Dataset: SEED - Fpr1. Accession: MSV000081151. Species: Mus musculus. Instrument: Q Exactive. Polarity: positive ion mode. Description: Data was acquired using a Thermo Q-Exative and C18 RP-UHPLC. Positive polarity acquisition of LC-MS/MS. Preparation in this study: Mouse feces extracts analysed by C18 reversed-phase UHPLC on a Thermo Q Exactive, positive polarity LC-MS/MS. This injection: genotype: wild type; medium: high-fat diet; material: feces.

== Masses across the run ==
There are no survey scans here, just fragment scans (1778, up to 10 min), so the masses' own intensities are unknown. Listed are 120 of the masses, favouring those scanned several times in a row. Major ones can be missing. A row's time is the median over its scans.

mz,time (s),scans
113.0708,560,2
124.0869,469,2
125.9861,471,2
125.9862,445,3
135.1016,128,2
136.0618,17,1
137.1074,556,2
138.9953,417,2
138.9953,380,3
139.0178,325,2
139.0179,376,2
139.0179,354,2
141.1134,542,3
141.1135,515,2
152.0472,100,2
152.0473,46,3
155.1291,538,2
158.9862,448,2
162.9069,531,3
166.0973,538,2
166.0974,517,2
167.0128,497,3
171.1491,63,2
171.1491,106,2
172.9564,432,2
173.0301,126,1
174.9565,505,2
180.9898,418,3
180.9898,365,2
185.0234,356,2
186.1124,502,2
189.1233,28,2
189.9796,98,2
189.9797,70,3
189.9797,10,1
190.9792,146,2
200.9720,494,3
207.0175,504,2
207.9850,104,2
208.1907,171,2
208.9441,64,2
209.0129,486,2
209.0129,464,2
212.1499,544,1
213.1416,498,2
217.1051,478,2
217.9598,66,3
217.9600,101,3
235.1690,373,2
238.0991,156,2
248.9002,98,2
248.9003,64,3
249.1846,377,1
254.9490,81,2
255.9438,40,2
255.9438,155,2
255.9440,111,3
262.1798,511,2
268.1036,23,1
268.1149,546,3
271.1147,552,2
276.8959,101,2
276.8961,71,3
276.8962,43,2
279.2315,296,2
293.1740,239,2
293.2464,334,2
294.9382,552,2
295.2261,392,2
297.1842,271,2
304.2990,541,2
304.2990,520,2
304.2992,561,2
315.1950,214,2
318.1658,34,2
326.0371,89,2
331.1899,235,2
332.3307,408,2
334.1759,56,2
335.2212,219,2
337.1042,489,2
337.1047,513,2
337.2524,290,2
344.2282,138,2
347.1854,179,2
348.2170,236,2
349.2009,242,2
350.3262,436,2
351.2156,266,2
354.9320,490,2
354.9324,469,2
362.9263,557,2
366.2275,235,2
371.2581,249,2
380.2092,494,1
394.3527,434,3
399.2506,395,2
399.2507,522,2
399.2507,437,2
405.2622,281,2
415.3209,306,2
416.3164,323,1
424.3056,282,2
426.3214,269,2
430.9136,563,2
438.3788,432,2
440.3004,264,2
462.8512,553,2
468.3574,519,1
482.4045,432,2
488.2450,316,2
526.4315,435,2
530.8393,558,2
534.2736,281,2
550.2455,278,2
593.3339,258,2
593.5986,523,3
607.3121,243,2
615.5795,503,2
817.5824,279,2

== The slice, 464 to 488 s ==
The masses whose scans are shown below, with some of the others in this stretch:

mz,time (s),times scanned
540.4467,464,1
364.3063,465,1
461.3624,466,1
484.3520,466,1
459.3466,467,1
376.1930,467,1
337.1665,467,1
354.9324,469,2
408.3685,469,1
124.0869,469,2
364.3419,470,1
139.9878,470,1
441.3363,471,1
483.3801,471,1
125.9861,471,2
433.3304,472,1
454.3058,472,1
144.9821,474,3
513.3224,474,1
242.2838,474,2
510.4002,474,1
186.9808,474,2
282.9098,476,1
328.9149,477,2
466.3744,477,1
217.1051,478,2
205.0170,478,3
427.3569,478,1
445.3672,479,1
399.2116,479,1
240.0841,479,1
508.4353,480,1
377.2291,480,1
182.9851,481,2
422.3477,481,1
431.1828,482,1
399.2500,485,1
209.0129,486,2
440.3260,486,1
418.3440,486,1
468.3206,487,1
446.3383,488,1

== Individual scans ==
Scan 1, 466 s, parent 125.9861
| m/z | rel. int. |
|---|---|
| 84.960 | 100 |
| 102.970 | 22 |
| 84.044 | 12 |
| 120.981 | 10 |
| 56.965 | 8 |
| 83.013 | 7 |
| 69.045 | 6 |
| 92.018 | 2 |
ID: Likely calcium adduct ion: CaC3H4NO2+. (p = 0.65)

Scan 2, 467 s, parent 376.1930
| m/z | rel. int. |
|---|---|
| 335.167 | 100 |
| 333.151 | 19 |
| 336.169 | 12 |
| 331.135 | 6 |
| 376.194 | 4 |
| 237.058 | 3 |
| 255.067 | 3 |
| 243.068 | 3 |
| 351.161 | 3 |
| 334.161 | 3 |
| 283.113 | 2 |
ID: Formula candidates: C21H30NO3S+, score 0.09.

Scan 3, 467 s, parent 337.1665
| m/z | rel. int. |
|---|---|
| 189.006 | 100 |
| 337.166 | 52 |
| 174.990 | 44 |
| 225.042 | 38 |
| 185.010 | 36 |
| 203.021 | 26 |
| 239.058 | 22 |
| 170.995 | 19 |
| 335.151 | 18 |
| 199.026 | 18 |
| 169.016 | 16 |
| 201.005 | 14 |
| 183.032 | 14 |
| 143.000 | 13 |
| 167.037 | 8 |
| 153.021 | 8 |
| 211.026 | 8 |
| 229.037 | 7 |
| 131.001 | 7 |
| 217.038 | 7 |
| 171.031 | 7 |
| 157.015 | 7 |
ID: Likely metal adduct ion. (p = 0.88)

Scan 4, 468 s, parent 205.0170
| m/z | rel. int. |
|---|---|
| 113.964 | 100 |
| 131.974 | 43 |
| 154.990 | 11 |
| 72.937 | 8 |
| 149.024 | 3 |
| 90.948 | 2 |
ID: Likely inorganic or metal-containing ion. (p = 0.80)

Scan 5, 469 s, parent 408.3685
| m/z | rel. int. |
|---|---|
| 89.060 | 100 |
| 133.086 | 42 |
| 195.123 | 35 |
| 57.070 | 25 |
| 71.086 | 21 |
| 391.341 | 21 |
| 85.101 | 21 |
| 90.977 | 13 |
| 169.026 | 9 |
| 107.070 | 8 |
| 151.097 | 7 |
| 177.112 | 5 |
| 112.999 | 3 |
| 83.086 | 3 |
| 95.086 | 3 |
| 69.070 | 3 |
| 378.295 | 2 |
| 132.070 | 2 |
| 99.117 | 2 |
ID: Tentatively 2-[2-[2-(2-tetradecoxyethoxy)ethoxy]ethoxy]ethanol, CCCCCCCCCCCCCCOCCOCCOCCOCCO or a related isomer (C22H46O5, [M+NH4]+). (p = 0.69).
Assigned peaks: 57.070 = C4H9+; 71.086 = C5H11+; 85.101 = C6H13+; 107.070 = C4H11O3+; 151.097 = C6H15O4+; 195.123 = C8H19O5+; 391.341 = C22H47O5+ (loss of NH3)

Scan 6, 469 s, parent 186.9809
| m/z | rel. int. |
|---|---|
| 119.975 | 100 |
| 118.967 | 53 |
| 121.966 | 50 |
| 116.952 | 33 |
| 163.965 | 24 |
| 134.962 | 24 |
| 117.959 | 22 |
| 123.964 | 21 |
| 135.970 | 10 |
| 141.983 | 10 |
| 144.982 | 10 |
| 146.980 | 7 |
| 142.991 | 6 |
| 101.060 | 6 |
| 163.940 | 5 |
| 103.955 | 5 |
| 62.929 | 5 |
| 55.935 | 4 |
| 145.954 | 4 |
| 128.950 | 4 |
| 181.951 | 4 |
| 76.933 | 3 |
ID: Likely inorganic or metal-containing ion. (p = 0.80)

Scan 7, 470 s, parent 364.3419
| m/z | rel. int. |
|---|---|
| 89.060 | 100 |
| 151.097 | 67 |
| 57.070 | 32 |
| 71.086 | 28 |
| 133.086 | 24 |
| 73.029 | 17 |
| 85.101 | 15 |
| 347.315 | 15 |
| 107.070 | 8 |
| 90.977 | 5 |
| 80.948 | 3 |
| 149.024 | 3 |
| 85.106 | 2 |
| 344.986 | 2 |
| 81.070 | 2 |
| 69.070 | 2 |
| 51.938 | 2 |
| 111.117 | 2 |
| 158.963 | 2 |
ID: [M+NH4]+ of C20H42O4; probably 2-[2-(2-tetradecoxyethoxy)ethoxy]ethanol, CCCCCCCCCCCCCCOCCOCCOCCO or a near isomer. (p = 0.71). Likely class: Organooxygen compounds.
Assigned peaks: 57.070 = C4H9+; 71.086 = C5H11+; 73.029 = C3H5O2+; 85.101 = C6H13+; 107.070 = C4H11O3+; 151.097 = C6H15O4+; 347.315 = C20H43O4+ (loss of NH3)

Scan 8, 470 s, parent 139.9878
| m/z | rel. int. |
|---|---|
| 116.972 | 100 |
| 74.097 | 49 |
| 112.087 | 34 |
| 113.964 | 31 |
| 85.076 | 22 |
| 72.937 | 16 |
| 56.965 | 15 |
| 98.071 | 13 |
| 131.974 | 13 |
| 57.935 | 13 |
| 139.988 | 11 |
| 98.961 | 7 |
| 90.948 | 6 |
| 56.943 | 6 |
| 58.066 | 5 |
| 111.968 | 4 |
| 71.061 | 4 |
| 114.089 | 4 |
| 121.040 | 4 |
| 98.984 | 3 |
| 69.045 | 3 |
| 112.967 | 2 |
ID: Likely inorganic or metal-containing ion. This scan alone may not settle the call. (p = 0.78)

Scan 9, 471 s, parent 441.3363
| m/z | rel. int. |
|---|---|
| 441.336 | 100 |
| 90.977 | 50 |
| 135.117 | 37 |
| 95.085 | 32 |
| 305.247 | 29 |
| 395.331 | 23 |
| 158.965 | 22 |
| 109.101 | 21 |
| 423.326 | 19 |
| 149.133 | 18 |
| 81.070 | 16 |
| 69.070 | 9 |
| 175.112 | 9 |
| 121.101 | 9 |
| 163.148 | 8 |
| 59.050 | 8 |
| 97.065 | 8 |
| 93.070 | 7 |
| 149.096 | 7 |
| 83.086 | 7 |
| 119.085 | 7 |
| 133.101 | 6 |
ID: Ion formula C29H45O3+; adduct and structure open. (p = 1.00).
Assigned peaks: 59.050 = C3H7O+; 69.070 = C5H9+; 81.070 = C6H9+; 83.086 = C6H11+; 93.070 = C7H9+; 95.085 = C7H11+; 97.065 = C6H9O+; 109.101 = C8H13+; 119.085 = C9H11+; 121.101 = C9H13+; 133.101 = C10H13+; 135.117 = C10H15+; 149.096 = C10H13O+; 149.133 = C11H17+; 163.148 = C12H19+; 175.112 = C12H15O+; 305.247 = C20H33O2+; 395.331 = C28H43O+ (loss of CH2O2); 423.326 = C29H43O2+ (loss of H2O); 441.336 = C29H45O3+ precursor

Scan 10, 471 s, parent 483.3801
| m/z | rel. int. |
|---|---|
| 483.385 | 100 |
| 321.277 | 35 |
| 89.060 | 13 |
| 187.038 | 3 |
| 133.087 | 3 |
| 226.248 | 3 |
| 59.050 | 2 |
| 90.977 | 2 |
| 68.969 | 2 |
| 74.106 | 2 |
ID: By mass alone: 133.087 C6H13O3+, 89.060 C4H9O2+, 59.050 C3H7O+. Possible markers: 89.060 (polyethylene glycol unit).

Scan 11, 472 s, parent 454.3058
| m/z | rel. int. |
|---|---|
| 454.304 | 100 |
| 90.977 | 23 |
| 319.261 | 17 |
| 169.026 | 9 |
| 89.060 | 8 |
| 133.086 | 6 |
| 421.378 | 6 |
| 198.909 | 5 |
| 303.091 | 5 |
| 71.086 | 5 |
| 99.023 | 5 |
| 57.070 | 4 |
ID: By mass alone: 133.086 C6H13O3+, 89.060 C4H9O2+, 71.086 C5H11+, 57.070 C4H9+. Possible markers: 133.086 (polyethylene glycol unit), 89.060 (polyethylene glycol unit).

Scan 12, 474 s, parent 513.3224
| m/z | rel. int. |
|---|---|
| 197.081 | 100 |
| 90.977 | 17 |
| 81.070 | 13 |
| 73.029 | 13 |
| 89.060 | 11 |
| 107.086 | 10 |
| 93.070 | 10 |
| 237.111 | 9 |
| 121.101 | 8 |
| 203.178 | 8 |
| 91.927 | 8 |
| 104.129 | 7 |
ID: Best ion formula, uncertain: C31H45O6+. This scan alone may not settle the call. (p = 0.74).
Assigned peaks: 73.029 = C3H5O2+; 81.070 = C6H9+; 93.070 = C7H9+; 107.086 = C8H11+; 121.101 = C9H13+; 197.081 = C10H13O4+; 203.178 = C15H23+

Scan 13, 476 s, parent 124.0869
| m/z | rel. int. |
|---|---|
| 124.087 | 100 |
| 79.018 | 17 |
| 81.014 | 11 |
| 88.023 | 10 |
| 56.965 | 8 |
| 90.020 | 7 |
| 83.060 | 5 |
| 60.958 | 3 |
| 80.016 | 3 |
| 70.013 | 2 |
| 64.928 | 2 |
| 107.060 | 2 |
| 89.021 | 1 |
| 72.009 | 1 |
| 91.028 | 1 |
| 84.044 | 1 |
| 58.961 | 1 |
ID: Best ion formula, uncertain: C6H10N3+.

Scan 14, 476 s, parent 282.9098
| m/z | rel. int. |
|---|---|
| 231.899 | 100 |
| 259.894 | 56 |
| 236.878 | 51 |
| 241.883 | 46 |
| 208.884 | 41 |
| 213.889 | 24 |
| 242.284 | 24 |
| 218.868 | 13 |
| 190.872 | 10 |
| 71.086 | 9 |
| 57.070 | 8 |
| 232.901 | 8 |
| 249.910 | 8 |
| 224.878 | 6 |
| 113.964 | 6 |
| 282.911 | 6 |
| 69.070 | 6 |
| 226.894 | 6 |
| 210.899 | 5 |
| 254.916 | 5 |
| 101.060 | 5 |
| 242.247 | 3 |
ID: Likely inorganic or metal-containing ion. (p = 0.80)

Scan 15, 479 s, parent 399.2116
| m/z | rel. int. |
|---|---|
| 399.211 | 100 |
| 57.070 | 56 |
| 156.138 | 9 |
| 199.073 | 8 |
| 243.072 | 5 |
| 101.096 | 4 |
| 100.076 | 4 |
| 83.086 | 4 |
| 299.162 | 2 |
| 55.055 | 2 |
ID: By mass alone: 156.138 C9H18NO+, 101.096 C6H13O+, 100.076 C5H10NO+, 83.086 C6H11+, 57.070 C4H9+.

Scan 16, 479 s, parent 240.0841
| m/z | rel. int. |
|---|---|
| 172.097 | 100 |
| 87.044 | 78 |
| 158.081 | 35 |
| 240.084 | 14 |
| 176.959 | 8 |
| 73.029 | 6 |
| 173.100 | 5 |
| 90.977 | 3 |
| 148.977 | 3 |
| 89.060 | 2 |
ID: Likely formula C9H15NO5 ([M+Na]+, ion C9H15NNaO5+). Another ion of the same compound would help confirm this. (p = 0.75).
Assigned peaks: 73.029 = C3H5O2+; 87.044 = C4H7O2+; 158.081 = C7H12NO3+ (loss of C2H3NaO2); 172.097 = C8H14NO3+ (loss of CHNaO2); 240.084 = C9H15NNaO5+ precursor

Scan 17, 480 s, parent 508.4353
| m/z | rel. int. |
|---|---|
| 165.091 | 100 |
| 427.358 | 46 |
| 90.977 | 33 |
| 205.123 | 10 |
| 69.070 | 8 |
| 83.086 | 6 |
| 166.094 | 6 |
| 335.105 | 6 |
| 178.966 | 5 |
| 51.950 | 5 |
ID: By mass alone: 83.086 C6H11+, 69.070 C5H9+.

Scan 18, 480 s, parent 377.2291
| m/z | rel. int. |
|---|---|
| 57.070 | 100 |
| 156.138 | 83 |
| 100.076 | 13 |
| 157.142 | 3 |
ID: Formula candidates: C17H33N2O7+, score 0.12. By mass alone: 156.138 C9H18NO+, 100.076 C5H10NO+, 57.070 C4H9+.

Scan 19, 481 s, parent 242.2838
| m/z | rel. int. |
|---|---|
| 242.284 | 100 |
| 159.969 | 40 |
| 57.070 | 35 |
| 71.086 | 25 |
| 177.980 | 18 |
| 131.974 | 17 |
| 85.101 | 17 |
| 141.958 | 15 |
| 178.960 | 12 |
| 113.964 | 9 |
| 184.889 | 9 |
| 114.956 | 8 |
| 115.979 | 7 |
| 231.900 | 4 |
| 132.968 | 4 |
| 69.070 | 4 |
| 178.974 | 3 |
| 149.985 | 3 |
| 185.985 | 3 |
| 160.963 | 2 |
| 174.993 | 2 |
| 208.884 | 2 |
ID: Ion formula C16H36N+; adduct and structure open. This scan alone may not settle the call.

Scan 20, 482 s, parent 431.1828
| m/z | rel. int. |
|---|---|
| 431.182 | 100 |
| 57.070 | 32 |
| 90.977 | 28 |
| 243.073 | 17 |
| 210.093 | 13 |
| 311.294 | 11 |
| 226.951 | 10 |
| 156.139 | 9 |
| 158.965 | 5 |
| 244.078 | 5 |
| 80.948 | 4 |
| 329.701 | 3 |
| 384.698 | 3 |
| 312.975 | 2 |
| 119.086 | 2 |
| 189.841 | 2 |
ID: Tentatively S-(dibutylcarbamoyldisulfanyl) N,N-dibutylcarbamothioate, CCCCN(CCCC)C(=O)SSSC(=O)N(CCCC)CCCC (C18H36N2O2S3, [M+Na]+). Another ion of the same compound would help confirm this. (p = 0.60).
Assigned peaks: 57.070 = C4H9+; 119.086 = C9H11+; 156.139 = C9H18NO+; 210.093 = C9H17NNaOS+; 431.182 = C18H36N2NaO2S3+ precursor

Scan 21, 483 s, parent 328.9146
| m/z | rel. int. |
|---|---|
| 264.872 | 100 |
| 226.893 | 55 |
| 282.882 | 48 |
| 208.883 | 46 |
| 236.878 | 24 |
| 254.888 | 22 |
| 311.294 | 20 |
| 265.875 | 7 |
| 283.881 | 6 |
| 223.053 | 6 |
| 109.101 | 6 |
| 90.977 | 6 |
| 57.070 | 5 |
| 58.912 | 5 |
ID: Likely inorganic or metal-containing ion. (p = 0.80)

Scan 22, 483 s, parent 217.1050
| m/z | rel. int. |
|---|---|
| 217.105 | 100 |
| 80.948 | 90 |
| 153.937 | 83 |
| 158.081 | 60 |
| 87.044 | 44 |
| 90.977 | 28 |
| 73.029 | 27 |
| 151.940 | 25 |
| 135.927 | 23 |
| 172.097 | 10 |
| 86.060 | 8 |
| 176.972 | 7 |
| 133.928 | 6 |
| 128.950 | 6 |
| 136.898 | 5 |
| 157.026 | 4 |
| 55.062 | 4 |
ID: Likely inorganic or metal-containing ion. This scan alone may not settle the call. (p = 0.78)

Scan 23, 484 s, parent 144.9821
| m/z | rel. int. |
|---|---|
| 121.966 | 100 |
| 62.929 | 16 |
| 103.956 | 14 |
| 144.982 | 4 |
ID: Likely inorganic or metal-containing ion. (p = 0.80)

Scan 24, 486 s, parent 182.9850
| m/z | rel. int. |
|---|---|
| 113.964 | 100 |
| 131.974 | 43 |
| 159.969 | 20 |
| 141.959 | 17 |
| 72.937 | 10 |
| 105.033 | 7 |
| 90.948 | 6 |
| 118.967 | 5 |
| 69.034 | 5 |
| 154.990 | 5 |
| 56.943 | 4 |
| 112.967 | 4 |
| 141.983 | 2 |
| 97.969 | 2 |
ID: Likely inorganic or metal-containing ion. (p = 0.80)

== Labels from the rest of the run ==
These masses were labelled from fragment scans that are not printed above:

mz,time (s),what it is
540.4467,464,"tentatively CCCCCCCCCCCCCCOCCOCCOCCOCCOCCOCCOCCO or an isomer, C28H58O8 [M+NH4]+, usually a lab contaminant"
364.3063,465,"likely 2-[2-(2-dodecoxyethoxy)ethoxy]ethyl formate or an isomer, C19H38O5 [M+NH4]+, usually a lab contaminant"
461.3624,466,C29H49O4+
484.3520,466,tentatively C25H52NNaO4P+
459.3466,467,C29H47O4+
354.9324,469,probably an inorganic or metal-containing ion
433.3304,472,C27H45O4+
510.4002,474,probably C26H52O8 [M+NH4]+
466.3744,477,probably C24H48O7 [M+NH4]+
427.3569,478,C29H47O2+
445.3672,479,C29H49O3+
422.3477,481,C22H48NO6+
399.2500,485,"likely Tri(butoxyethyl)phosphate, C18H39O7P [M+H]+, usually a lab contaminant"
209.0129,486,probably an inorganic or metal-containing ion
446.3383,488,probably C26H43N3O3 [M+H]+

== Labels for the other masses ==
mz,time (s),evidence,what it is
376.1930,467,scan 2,no label
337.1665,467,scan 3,probably a metal adduct ion
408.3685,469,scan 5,"tentatively 2-[2-[2-(2-tetradecoxyethoxy)ethoxy]ethoxy]ethanol or an isomer, C22H46O5 [M+NH4]+, usually a lab contaminant"
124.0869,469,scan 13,tentatively C6H10N3+
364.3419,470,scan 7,"likely 2-[2-(2-tetradecoxyethoxy)ethoxy]ethanol or an isomer, C20H42O4 [M+NH4]+, usually a lab contaminant"
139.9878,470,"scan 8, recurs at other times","probably an inorganic or metal-containing ion (perhaps background, or a peak's tail)"
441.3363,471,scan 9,C29H45O3+
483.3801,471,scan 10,no label
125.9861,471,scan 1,probably a calcium adduct ion
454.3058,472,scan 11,no label
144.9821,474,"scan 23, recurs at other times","probably an inorganic or metal-containing ion (perhaps background, or a peak's tail)"
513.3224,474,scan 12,tentatively C31H45O6+
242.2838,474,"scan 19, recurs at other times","probably C16H36N+ (perhaps background, or a peak's tail)"
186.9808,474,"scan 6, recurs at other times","probably an inorganic or metal-containing ion (perhaps background, or a peak's tail)"
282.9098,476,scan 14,probably an inorganic or metal-containing ion
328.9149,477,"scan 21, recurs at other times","probably an inorganic or metal-containing ion (perhaps background, or a peak's tail)"
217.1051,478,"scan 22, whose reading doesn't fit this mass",no label
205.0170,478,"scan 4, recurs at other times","probably an inorganic or metal-containing ion (perhaps background, or a peak's tail)"
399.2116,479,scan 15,no label
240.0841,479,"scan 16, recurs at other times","probably C9H15NO5 [M+Na]+ (perhaps background, or a peak's tail)"
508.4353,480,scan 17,no label
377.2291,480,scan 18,no label
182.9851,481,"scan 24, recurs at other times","probably an inorganic or metal-containing ion (perhaps background, or a peak's tail)"
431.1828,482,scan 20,"tentatively S-(dibutylcarbamoyldisulfanyl) N,N-dibutylcarbamothioate, C18H36N2O2S3 [M+Na]+, usually a lab contaminant"
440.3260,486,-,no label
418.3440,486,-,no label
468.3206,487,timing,probably [M+Na]+ of the molecule that gives 446.3383 (C26H43N3O3)

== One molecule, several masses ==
- At 488 s, 2 masses probably come from one molecule, C26H43N3O3: 446.3383 [M+H]+ and 468.3206 [M+Na]+.